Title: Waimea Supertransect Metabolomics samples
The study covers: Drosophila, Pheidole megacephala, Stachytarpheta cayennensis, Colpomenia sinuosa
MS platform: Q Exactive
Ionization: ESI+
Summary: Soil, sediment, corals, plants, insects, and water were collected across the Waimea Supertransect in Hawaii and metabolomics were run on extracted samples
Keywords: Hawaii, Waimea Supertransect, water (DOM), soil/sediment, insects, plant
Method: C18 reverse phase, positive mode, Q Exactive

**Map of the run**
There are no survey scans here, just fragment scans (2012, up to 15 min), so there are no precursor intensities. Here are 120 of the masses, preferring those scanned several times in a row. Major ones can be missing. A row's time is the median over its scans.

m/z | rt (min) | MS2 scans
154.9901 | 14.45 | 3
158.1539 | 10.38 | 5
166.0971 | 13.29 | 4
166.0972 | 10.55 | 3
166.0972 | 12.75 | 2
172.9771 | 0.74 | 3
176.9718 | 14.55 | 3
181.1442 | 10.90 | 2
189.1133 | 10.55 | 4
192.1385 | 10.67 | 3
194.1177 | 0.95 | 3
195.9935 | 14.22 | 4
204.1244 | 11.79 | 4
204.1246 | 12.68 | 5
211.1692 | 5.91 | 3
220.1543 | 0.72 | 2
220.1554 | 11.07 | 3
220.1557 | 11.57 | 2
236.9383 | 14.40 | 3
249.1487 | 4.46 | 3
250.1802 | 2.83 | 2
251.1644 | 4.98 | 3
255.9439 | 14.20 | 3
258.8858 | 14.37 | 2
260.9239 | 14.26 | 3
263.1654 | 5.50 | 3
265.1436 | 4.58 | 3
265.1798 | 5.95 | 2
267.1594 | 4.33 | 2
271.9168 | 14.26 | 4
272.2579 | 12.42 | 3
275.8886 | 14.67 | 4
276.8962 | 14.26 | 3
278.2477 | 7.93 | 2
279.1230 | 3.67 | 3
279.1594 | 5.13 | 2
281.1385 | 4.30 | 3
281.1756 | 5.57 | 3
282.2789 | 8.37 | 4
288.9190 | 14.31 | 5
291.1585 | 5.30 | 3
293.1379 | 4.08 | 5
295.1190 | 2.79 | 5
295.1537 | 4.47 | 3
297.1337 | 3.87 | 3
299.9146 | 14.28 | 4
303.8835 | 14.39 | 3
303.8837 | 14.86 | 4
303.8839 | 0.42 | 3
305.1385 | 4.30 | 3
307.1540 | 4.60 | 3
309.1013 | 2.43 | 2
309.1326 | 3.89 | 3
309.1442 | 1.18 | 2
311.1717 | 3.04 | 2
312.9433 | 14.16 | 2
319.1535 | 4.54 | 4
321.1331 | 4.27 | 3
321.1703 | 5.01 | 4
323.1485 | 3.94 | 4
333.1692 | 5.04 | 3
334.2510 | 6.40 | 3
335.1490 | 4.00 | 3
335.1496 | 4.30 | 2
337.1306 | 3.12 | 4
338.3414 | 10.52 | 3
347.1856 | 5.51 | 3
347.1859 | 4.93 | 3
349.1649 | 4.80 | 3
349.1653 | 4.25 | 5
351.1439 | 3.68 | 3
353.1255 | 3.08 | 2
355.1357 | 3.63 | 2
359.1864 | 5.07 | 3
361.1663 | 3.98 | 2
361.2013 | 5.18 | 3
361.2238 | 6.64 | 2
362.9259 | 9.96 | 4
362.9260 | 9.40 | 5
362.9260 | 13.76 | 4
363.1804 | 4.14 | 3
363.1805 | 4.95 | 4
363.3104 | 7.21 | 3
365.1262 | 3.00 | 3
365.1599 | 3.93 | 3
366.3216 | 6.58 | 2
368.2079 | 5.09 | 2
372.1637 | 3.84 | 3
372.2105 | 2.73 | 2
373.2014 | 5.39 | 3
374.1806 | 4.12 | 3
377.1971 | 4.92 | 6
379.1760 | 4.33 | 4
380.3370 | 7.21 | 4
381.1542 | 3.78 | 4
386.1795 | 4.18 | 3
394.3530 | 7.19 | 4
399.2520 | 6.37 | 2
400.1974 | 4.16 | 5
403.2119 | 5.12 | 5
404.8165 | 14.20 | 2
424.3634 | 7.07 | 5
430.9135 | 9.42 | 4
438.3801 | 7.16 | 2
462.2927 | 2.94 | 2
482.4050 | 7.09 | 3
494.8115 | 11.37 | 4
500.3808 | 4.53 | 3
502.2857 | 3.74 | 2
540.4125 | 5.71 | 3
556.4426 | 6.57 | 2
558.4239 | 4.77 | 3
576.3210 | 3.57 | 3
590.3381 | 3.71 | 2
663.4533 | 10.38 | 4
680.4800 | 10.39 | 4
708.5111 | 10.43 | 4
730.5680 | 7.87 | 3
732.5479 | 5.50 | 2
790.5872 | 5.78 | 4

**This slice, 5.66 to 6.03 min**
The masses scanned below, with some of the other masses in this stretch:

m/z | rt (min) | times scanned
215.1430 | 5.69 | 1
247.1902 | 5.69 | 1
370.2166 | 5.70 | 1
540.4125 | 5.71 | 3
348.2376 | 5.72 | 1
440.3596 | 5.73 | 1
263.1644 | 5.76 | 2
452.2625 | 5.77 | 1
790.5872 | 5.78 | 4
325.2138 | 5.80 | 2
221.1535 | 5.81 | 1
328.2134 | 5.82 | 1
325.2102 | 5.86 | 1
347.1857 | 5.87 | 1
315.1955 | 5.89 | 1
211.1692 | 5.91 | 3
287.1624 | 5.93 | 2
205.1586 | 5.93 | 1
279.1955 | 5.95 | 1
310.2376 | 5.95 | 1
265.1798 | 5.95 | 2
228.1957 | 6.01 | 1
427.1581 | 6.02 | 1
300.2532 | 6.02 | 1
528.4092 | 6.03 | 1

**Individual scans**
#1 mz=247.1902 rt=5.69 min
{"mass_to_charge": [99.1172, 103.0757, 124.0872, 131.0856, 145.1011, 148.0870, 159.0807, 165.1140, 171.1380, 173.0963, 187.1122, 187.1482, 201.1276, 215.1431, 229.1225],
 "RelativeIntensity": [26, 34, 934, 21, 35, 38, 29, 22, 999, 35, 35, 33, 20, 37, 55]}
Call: Likely formula C13H26O4 ([M+H]+, ion C13H27O4+).
Peak formulas, by exact mass:
171.1380 C10H19O2+

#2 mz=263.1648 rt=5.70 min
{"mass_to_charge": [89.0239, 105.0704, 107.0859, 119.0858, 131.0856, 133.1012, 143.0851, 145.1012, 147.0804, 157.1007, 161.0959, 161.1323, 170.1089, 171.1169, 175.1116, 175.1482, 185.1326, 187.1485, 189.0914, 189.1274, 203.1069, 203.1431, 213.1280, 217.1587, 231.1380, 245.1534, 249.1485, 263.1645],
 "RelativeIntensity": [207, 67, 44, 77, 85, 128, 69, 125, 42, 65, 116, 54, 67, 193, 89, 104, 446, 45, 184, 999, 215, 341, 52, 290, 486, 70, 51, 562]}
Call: Composition C16H23O3+; not identified further.
Peak formulas, by exact mass:
263.1645 precursor
249.1485 C15H21O3+
245.1534 C16H21O2+
231.1380 C15H19O2+
217.1587 C15H21O+
213.1280 C15H17O+
203.1431 C14H19O+
203.1069 C13H15O2+
189.1274 C13H17O+
189.0914 C12H13O2+
187.1485 C14H19+
185.1326 C14H17+
175.1482 C13H19+
175.1116 C12H15O+
171.1169 C13H15+
161.1323 C12H17+
161.0959 C11H13O+
157.1007 C12H13+
147.0804 C10H11O+
145.1012 C11H13+
143.0851 C11H11+
133.1012 C10H13+
131.0856 C10H11+
119.0858 C9H11+
107.0859 C8H11+
105.0704 C8H9+
89.0239 C3H5O3+

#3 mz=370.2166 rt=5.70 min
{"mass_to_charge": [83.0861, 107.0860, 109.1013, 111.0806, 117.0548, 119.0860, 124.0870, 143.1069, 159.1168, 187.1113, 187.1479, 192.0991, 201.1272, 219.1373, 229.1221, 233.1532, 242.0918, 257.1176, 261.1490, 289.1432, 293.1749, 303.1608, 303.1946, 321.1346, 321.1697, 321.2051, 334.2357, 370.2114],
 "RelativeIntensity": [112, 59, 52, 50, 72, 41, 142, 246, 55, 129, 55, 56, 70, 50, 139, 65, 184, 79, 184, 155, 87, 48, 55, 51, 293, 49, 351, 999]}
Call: Low-mass fragments fit 159.1168 C12H15+, 124.0870 C6H10N3+, 119.0860 C9H11+, 117.0548 C5H9O3+, 109.1013 C8H13+, 107.0860 C8H11+, 83.0861 C6H11+.

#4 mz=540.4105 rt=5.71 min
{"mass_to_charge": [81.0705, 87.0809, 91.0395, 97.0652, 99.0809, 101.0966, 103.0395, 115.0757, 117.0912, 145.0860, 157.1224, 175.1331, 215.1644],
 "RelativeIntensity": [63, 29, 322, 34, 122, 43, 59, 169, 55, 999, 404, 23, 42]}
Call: Likely formula C27H54O9 ([M+NH4]+, ion C27H58NO9+).
Chance of each structure for C27H54O9 [M+NH4]+:
C=CCOCC(C)OCC(C)OCC(C)OCC(C)OCC(C)OCC(C)OCC(C)OCC(C)O (in silico) 10%
CCC(C)(C)C(=O)OCCCOCCCOCCCOCCCOCCCOCCCOCCCO 8%
something else 82%
Peak formulas, by exact mass:
215.1644 C12H23O3+
157.1224 C9H17O2+
145.0860 C7H13O3+
117.0912 C6H13O2+
115.0757 C6H11O2+
103.0395 C4H7O3+
101.0966 C6H13O+
99.0809 C6H11O+
91.0395 C3H7O3+
81.0705 C6H9+

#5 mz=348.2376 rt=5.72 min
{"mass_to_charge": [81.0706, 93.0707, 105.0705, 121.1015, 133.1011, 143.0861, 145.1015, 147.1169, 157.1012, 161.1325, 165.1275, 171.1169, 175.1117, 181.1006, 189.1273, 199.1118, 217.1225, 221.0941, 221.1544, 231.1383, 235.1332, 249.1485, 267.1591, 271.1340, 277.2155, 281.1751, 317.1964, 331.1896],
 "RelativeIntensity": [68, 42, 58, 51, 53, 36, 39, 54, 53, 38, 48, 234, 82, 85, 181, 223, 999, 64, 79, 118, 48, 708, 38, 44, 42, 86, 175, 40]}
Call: Likely formula C17H30O6 ([M+NH4]+, ion C17H34NO6+). Likely class: Fatty Acyls.
Peak formulas, by exact mass:
317.1964 C16H29O6+
281.1751 C16H25O4+
249.1485 C15H21O3+
235.1332 C14H19O3+
231.1383 C15H19O2+
221.1544 C14H21O2+
217.1225 C14H17O2+
189.1273 C13H17O+
175.1117 C12H15O+
171.1169 C13H15+
165.1275 C11H17O+
157.1012 C12H13+
147.1169 C11H15+
133.1011 C10H13+
121.1015 C9H13+
105.0705 C8H9+
93.0707 C7H9+
81.0706 C6H9+

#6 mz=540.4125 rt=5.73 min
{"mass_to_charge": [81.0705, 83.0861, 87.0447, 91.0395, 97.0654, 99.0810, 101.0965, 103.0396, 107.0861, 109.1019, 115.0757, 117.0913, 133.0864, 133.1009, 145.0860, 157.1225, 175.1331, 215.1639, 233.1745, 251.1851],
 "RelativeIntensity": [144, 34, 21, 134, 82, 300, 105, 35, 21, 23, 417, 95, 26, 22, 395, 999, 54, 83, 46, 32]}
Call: Likely formula C27H54O9 ([M+NH4]+, ion C27H58NO9+). Likely class: Organooxygen compounds.
Chance of each structure for C27H54O9 [M+NH4]+:
C=CCOCC(C)OCC(C)OCC(C)OCC(C)OCC(C)OCC(C)OCC(C)OCC(C)O (in silico) 20%
something else 80%
Peak formulas, by exact mass:
233.1745 C12H25O4+
215.1639 C12H23O3+
175.1331 C9H19O3+
157.1225 C9H17O2+
145.0860 C7H13O3+
117.0913 C6H13O2+
115.0757 C6H11O2+
101.0965 C6H13O+
99.0810 C6H11O+
97.0654 C6H9O+
91.0395 C3H7O3+
81.0705 C6H9+

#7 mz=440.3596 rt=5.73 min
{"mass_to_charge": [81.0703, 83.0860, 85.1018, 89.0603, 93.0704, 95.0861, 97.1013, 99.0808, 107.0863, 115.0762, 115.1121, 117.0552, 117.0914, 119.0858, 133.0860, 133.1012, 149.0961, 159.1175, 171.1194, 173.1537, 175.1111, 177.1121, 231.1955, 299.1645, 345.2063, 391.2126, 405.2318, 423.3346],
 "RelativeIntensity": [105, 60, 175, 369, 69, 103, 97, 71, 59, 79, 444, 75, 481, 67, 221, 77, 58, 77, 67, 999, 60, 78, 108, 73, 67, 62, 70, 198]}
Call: Likely formula C22H46O7 ([M+NH4]+, ion C22H50NO7+).
Chance of each structure for C22H46O7 [M+NH4]+:
CCCCOCC(C)OCC(C)OCC(C)OCC(C)OCC(C)OCC(C)O 21%
CCCCOC(C)COC(C)COC(C)COC(C)COC(C)COC(C)CO 7%
something else 72%
Peak formulas, by exact mass:
423.3346 C22H47O7+
231.1955 C13H27O3+
177.1121 C8H17O4+
173.1537 C10H21O2+
159.1175 C12H15+
149.0961 C10H13O+
133.1012 C10H13+
133.0860 C6H13O3+
119.0858 C9H11+
117.0914 C6H13O2+
117.0552 C5H9O3+
115.1121 C7H15O+
115.0762 C6H11O2+
107.0863 C8H11+
99.0808 C6H11O+
97.1013 C7H13+
95.0861 C7H11+
93.0704 C7H9+
89.0603 C4H9O2+
85.1018 C6H13+
83.0860 C6H11+
81.0703 C6H9+

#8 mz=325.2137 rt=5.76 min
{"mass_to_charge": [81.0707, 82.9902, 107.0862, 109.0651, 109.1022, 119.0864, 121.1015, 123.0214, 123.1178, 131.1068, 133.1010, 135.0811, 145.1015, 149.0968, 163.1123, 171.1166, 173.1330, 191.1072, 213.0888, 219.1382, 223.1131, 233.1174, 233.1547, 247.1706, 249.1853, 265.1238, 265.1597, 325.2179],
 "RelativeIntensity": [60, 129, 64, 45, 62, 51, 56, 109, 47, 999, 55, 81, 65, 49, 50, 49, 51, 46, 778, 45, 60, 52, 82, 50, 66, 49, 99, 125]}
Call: Best ion formula, uncertain: C15H34O5P+.
Peak formulas, by exact mass:
325.2179 precursor
213.0888 C7H18O5P+
173.1330 C13H17+
171.1166 C13H15+
163.1123 C11H15O+
149.0968 C10H13O+
145.1015 C11H13+
135.0811 C9H11O+
133.1010 C10H13+
131.1068 C7H15O2+
123.1178 C9H15+
123.0214 C3H8O3P+
121.1015 C9H13+
119.0864 C9H11+
109.1022 C8H13+
109.0651 C7H9O+
107.0862 C8H11+
82.9902 H4O3P+
81.0707 C6H9+

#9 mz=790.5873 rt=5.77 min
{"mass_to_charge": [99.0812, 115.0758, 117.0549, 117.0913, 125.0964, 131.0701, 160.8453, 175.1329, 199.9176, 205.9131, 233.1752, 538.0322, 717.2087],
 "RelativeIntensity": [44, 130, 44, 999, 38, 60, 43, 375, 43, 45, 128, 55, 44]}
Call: [M+NH4]+ of C39H80O14, probably CC(O)COC(C)COC(C)COC(C)COC(C)COC(C)COC(C)COC(C)COC(C)COC(C)COC(C)COC(C)COC(C)CO. Likely class: Organooxygen compounds.
Chance of each structure for C39H80O14 [M+NH4]+:
CC(O)COC(C)COC(C)COC(C)COC(C)COC(C)COC(C)COC(C)COC(C)COC(C)COC(C)COC(C)COC(C)CO 74%
something else 26%
Peak formulas, by exact mass:
233.1752 C12H25O4+
175.1329 C9H19O3+
131.0701 C6H11O3+
117.0913 C6H13O2+
117.0549 C5H9O3+
115.0758 C6H11O2+
99.0812 C6H11O+

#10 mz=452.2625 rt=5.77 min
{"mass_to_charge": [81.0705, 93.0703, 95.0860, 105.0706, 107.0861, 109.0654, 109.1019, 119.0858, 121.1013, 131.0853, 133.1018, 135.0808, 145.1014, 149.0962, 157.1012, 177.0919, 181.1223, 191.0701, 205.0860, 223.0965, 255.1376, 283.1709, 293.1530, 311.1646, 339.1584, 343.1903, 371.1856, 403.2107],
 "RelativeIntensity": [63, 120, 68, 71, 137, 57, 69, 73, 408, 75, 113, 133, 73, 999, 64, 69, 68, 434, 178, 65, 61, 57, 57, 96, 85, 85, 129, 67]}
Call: Low-mass fragments fit 157.1012 C12H13+, 145.1014 C11H13+, 133.1018 C10H13+, 131.0853 C10H11+, 121.1013 C9H13+, 119.0858 C9H11+, 109.1019 C8H13+, 109.0654 C7H9O+, 107.0861 C8H11+, 105.0706 C8H9+, 95.0860 C7H11+, 93.0703 C7H9+, 81.0705 C6H9+. Formula candidates: C24H38NO7+ 0.15; C22H39NNaO7+ 0.15.

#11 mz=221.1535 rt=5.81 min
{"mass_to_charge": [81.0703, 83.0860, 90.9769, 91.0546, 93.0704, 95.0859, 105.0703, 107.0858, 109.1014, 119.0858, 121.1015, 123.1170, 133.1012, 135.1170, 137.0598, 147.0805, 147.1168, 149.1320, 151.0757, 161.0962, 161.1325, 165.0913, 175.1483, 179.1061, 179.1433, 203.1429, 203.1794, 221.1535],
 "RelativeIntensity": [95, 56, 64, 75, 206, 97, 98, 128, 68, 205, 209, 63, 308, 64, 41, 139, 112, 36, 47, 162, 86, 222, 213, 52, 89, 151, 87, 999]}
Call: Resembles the [M+H-2H2O]+ spectrum of 5-hydroxyculmorin (CC1(C)C(O)CCC2(C)C3C(O)CC2(C)C(O)C31, m/z 219.1743); the precursor differs by +O -CH2. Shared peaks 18, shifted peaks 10. Ion formula C14H21O2+. The formula is firmer than the structure.
Peak formulas, by exact mass:
221.1535 precursor
203.1429 C14H19O+
179.1433 C12H19O+
175.1483 C13H19+
165.0913 C10H13O2+
161.1325 C12H17+
161.0962 C11H13O+
151.0757 C9H11O2+
149.1320 C11H17+
147.1168 C11H15+
147.0805 C10H11O+
137.0598 C8H9O2+
135.1170 C10H15+
133.1012 C10H13+
123.1170 C9H15+
121.1015 C9H13+
119.0858 C9H11+
109.1014 C8H13+
107.0858 C8H11+
105.0703 C8H9+
95.0859 C7H11+
93.0704 C7H9+
91.0546 C7H7+
83.0860 C6H11+
81.0703 C6H9+

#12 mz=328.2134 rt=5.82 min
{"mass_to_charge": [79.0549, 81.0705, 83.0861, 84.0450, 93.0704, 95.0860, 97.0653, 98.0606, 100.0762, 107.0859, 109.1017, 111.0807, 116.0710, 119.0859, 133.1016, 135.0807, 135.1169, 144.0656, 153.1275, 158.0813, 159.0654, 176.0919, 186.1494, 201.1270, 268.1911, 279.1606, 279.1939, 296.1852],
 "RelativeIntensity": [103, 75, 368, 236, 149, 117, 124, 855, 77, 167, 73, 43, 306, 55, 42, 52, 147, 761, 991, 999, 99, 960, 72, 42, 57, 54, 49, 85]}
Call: Composition C17H30NO5+; not identified further. Likely class: Carboxylic acids and derivatives.
Peak formulas, by exact mass:
296.1852 C16H26NO4+
279.1606 C16H23O4+
268.1911 C15H26NO3+
201.1270 C14H17O+
186.1494 C10H20NO2+
176.0919 C7H14NO4+
159.0654 C7H11O4+
158.0813 C7H12NO3+
153.1275 C10H17O+
144.0656 C6H10NO3+
135.1169 C10H15+
135.0807 C9H11O+
133.1016 C10H13+
119.0859 C9H11+
116.0710 C5H10NO2+
111.0807 C7H11O+
109.1017 C8H13+
107.0859 C8H11+
100.0762 C5H10NO+
98.0606 C5H8NO+
97.0653 C6H9O+
95.0860 C7H11+
93.0704 C7H9+
84.0450 C4H6NO+
83.0861 C6H11+
81.0705 C6H9+
79.0549 C6H7+

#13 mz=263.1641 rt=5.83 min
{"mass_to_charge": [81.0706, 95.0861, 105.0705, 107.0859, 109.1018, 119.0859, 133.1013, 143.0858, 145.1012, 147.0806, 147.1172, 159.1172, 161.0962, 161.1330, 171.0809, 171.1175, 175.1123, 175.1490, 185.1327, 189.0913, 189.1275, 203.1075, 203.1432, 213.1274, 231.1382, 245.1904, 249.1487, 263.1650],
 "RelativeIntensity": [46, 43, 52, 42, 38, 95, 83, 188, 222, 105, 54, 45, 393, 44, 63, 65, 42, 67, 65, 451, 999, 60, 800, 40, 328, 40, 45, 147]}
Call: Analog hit: Methyl jasmonate | CCC=CCC1C(=O)CCC1CC(=O)OC | [M+H-H2O]+ | delta +56.0262 | +C3H4O. 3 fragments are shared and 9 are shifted. Ion formula C16H23O3+. The scaffold is a hypothesis.
Peak formulas, by exact mass:
263.1650 precursor
231.1382 C15H19O2+
213.1274 C15H17O+
203.1432 C14H19O+
189.1275 C13H17O+
189.0913 C12H13O2+
175.1123 C12H15O+
161.0962 C11H13O+
147.1172 C11H15+
147.0806 C10H11O+
133.1013 C10H13+
119.0859 C9H11+
107.0859 C8H11+
105.0705 C8H9+
81.0706 C6H9+

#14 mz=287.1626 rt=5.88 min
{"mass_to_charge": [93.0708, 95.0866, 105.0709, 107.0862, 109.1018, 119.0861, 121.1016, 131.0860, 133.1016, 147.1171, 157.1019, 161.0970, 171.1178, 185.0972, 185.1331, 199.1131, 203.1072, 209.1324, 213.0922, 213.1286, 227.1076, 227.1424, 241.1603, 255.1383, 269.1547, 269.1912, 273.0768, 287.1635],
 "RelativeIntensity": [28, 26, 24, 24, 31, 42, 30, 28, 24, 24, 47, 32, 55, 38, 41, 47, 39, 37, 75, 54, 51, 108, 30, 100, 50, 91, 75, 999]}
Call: Composition C18H23O3+; not identified further.
Peak formulas, by exact mass:
287.1635 precursor
269.1547 C18H21O2+
255.1383 C17H19O2+
241.1603 C17H21O+
227.1076 C15H15O2+
213.1286 C15H17O+
213.0922 C14H13O2+
209.1324 C16H17+
203.1072 C13H15O2+
199.1131 C14H15O+
185.1331 C14H17+
185.0972 C13H13O+
171.1178 C13H15+
161.0970 C11H13O+
157.1019 C12H13+
147.1171 C11H15+
133.1016 C10H13+
131.0860 C10H11+
121.1016 C9H13+
119.0861 C9H11+
109.1018 C8H13+
107.0862 C8H11+
105.0709 C8H9+
95.0866 C7H11+
93.0708 C7H9+

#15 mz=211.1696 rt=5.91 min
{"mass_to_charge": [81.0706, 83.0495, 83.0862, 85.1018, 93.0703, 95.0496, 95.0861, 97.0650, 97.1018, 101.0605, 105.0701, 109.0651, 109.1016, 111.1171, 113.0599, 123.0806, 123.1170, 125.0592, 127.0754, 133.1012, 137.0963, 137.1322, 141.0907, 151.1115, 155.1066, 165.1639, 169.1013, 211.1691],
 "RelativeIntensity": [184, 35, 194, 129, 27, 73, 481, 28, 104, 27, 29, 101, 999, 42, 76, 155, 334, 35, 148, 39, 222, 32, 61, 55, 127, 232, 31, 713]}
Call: Likely formula C13H22O2 ([M+H]+, ion C13H23O2+).
Peak formulas, by exact mass:
211.1691 precursor
165.1639 C12H21+
155.1066 C9H15O2+
151.1115 C10H15O+
141.0907 C8H13O2+
137.0963 C9H13O+
127.0754 C7H11O2+
123.1170 C9H15+
123.0806 C8H11O+
113.0599 C6H9O2+
111.1171 C8H15+
109.1016 C8H13+
109.0651 C7H9O+
97.1018 C7H13+
95.0861 C7H11+
95.0496 C6H7O+
85.1018 C6H13+
83.0862 C6H11+
81.0706 C6H9+

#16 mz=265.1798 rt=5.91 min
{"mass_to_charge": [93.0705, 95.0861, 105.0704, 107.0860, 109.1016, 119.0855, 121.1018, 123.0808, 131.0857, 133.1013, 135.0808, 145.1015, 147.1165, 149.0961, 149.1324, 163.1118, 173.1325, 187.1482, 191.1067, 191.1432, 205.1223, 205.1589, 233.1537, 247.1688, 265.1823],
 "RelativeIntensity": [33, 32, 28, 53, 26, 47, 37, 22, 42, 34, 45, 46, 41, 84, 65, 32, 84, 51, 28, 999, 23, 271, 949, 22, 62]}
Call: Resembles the [M+H-H2O]+ spectrum of Methyl jasmonate (CCC=CCC1C(=O)CCC1CC(=O)OC, m/z 207.1380); the precursor differs by +C3H6O. 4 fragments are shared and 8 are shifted. That gives C16H25O3+. The link is tentative.
Peak formulas, by exact mass:
265.1823 precursor
247.1688 C16H23O2+
233.1537 C15H21O2+
205.1589 C14H21O+
191.1432 C13H19O+
191.1067 C12H15O2+
163.1118 C11H15O+
149.0961 C10H13O+
147.1165 C11H15+
133.1013 C10H13+
131.0857 C10H11+
119.0855 C9H11+
107.0860 C8H11+
105.0704 C8H9+
93.0705 C7H9+

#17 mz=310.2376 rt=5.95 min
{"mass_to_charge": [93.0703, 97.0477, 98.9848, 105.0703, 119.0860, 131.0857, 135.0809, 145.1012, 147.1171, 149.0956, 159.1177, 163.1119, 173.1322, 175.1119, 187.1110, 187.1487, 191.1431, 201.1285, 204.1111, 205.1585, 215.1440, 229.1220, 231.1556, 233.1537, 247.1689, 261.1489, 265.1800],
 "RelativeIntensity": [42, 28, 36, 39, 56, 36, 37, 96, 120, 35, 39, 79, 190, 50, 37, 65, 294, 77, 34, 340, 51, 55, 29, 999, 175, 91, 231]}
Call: Composition C18H32NO3+; not identified further.
Peak formulas, by exact mass:
265.1800 C16H25O3+
247.1689 C16H23O2+
233.1537 C15H21O2+
215.1440 C15H19O+
205.1585 C14H21O+
191.1431 C13H19O+
163.1119 C11H15O+
147.1171 C11H15+
145.1012 C11H13+
119.0860 C9H11+
93.0703 C7H9+

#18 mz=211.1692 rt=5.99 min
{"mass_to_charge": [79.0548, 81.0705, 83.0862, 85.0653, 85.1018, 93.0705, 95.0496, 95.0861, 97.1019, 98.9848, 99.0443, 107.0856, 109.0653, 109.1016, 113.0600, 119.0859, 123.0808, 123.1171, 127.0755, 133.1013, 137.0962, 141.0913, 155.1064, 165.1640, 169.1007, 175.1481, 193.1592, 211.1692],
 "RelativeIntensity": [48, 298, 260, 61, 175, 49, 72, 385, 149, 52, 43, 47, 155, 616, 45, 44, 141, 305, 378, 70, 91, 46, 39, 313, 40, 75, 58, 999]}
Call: Likely formula C13H22O2 ([M+H]+, ion C13H23O2+).
Chance of each structure for C13H22O2 [M+H]+:
2-heptyl-3,4-dimethyl-2H-furan-5-one, CCCCCCCC1OC(=O)C(C)=C1C 17%
5-methyl-3-(5-methylheptyl)furan-2(5H)-one, CCC(C)CCCCC1=CC(C)OC1=O 4%
3-nonylideneoxolan-2-one, CCCCCCCCC=C1CCOC1=O 3%
something else 76%
Peak formulas, by exact mass:
211.1692 precursor
193.1592 C13H21O+
175.1481 C13H19+
165.1640 C12H21+
155.1064 C9H15O2+
141.0913 C8H13O2+
137.0962 C9H13O+
133.1013 C10H13+
127.0755 C7H11O2+
123.1171 C9H15+
123.0808 C8H11O+
113.0600 C6H9O2+
109.1016 C8H13+
109.0653 C7H9O+
107.0856 C8H11+
99.0443 C5H7O2+
97.1019 C7H13+
95.0861 C7H11+
95.0496 C6H7O+
93.0705 C7H9+
85.1018 C6H13+
85.0653 C5H9O+
83.0862 C6H11+
81.0705 C6H9+
79.0548 C6H7+

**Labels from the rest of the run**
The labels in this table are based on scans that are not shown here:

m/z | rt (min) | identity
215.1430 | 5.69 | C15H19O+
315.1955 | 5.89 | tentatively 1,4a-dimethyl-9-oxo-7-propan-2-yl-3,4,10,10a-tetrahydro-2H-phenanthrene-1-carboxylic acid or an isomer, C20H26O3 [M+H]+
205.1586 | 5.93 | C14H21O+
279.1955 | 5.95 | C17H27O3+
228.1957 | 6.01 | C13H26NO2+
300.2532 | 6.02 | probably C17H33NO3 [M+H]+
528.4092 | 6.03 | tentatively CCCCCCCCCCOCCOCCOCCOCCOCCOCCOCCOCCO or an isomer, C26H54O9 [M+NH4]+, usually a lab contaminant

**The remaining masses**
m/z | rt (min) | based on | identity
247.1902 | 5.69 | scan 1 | probably C13H26O4 [M+H]+
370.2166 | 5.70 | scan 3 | not assigned
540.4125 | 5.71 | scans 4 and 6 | probably C27H54O9 [M+NH4]+
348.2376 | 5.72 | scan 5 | probably C17H30O6 [M+NH4]+
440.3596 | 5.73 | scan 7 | probably C22H46O7 [M+NH4]+, in a PEG-type series, so probably a contaminant
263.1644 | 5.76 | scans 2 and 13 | C16H23O3+
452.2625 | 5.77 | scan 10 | not assigned
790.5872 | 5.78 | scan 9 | likely CC(O)COC(C)COC(C)COC(C)COC(C)COC(C)COC(C)COC(C)COC(C)COC(C)COC(C)COC(C)COC(C)CO, C39H80O14 [M+NH4]+, usually a lab contaminant
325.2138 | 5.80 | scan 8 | tentatively C15H34O5P+
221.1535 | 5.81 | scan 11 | C14H21O2+
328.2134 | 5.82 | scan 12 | C17H30NO5+
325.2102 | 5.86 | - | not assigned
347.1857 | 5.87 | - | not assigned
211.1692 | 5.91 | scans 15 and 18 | probably C13H22O2 [M+H]+
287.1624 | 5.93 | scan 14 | C18H23O3+
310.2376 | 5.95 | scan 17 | C18H32NO3+
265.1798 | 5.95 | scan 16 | C16H25O3+
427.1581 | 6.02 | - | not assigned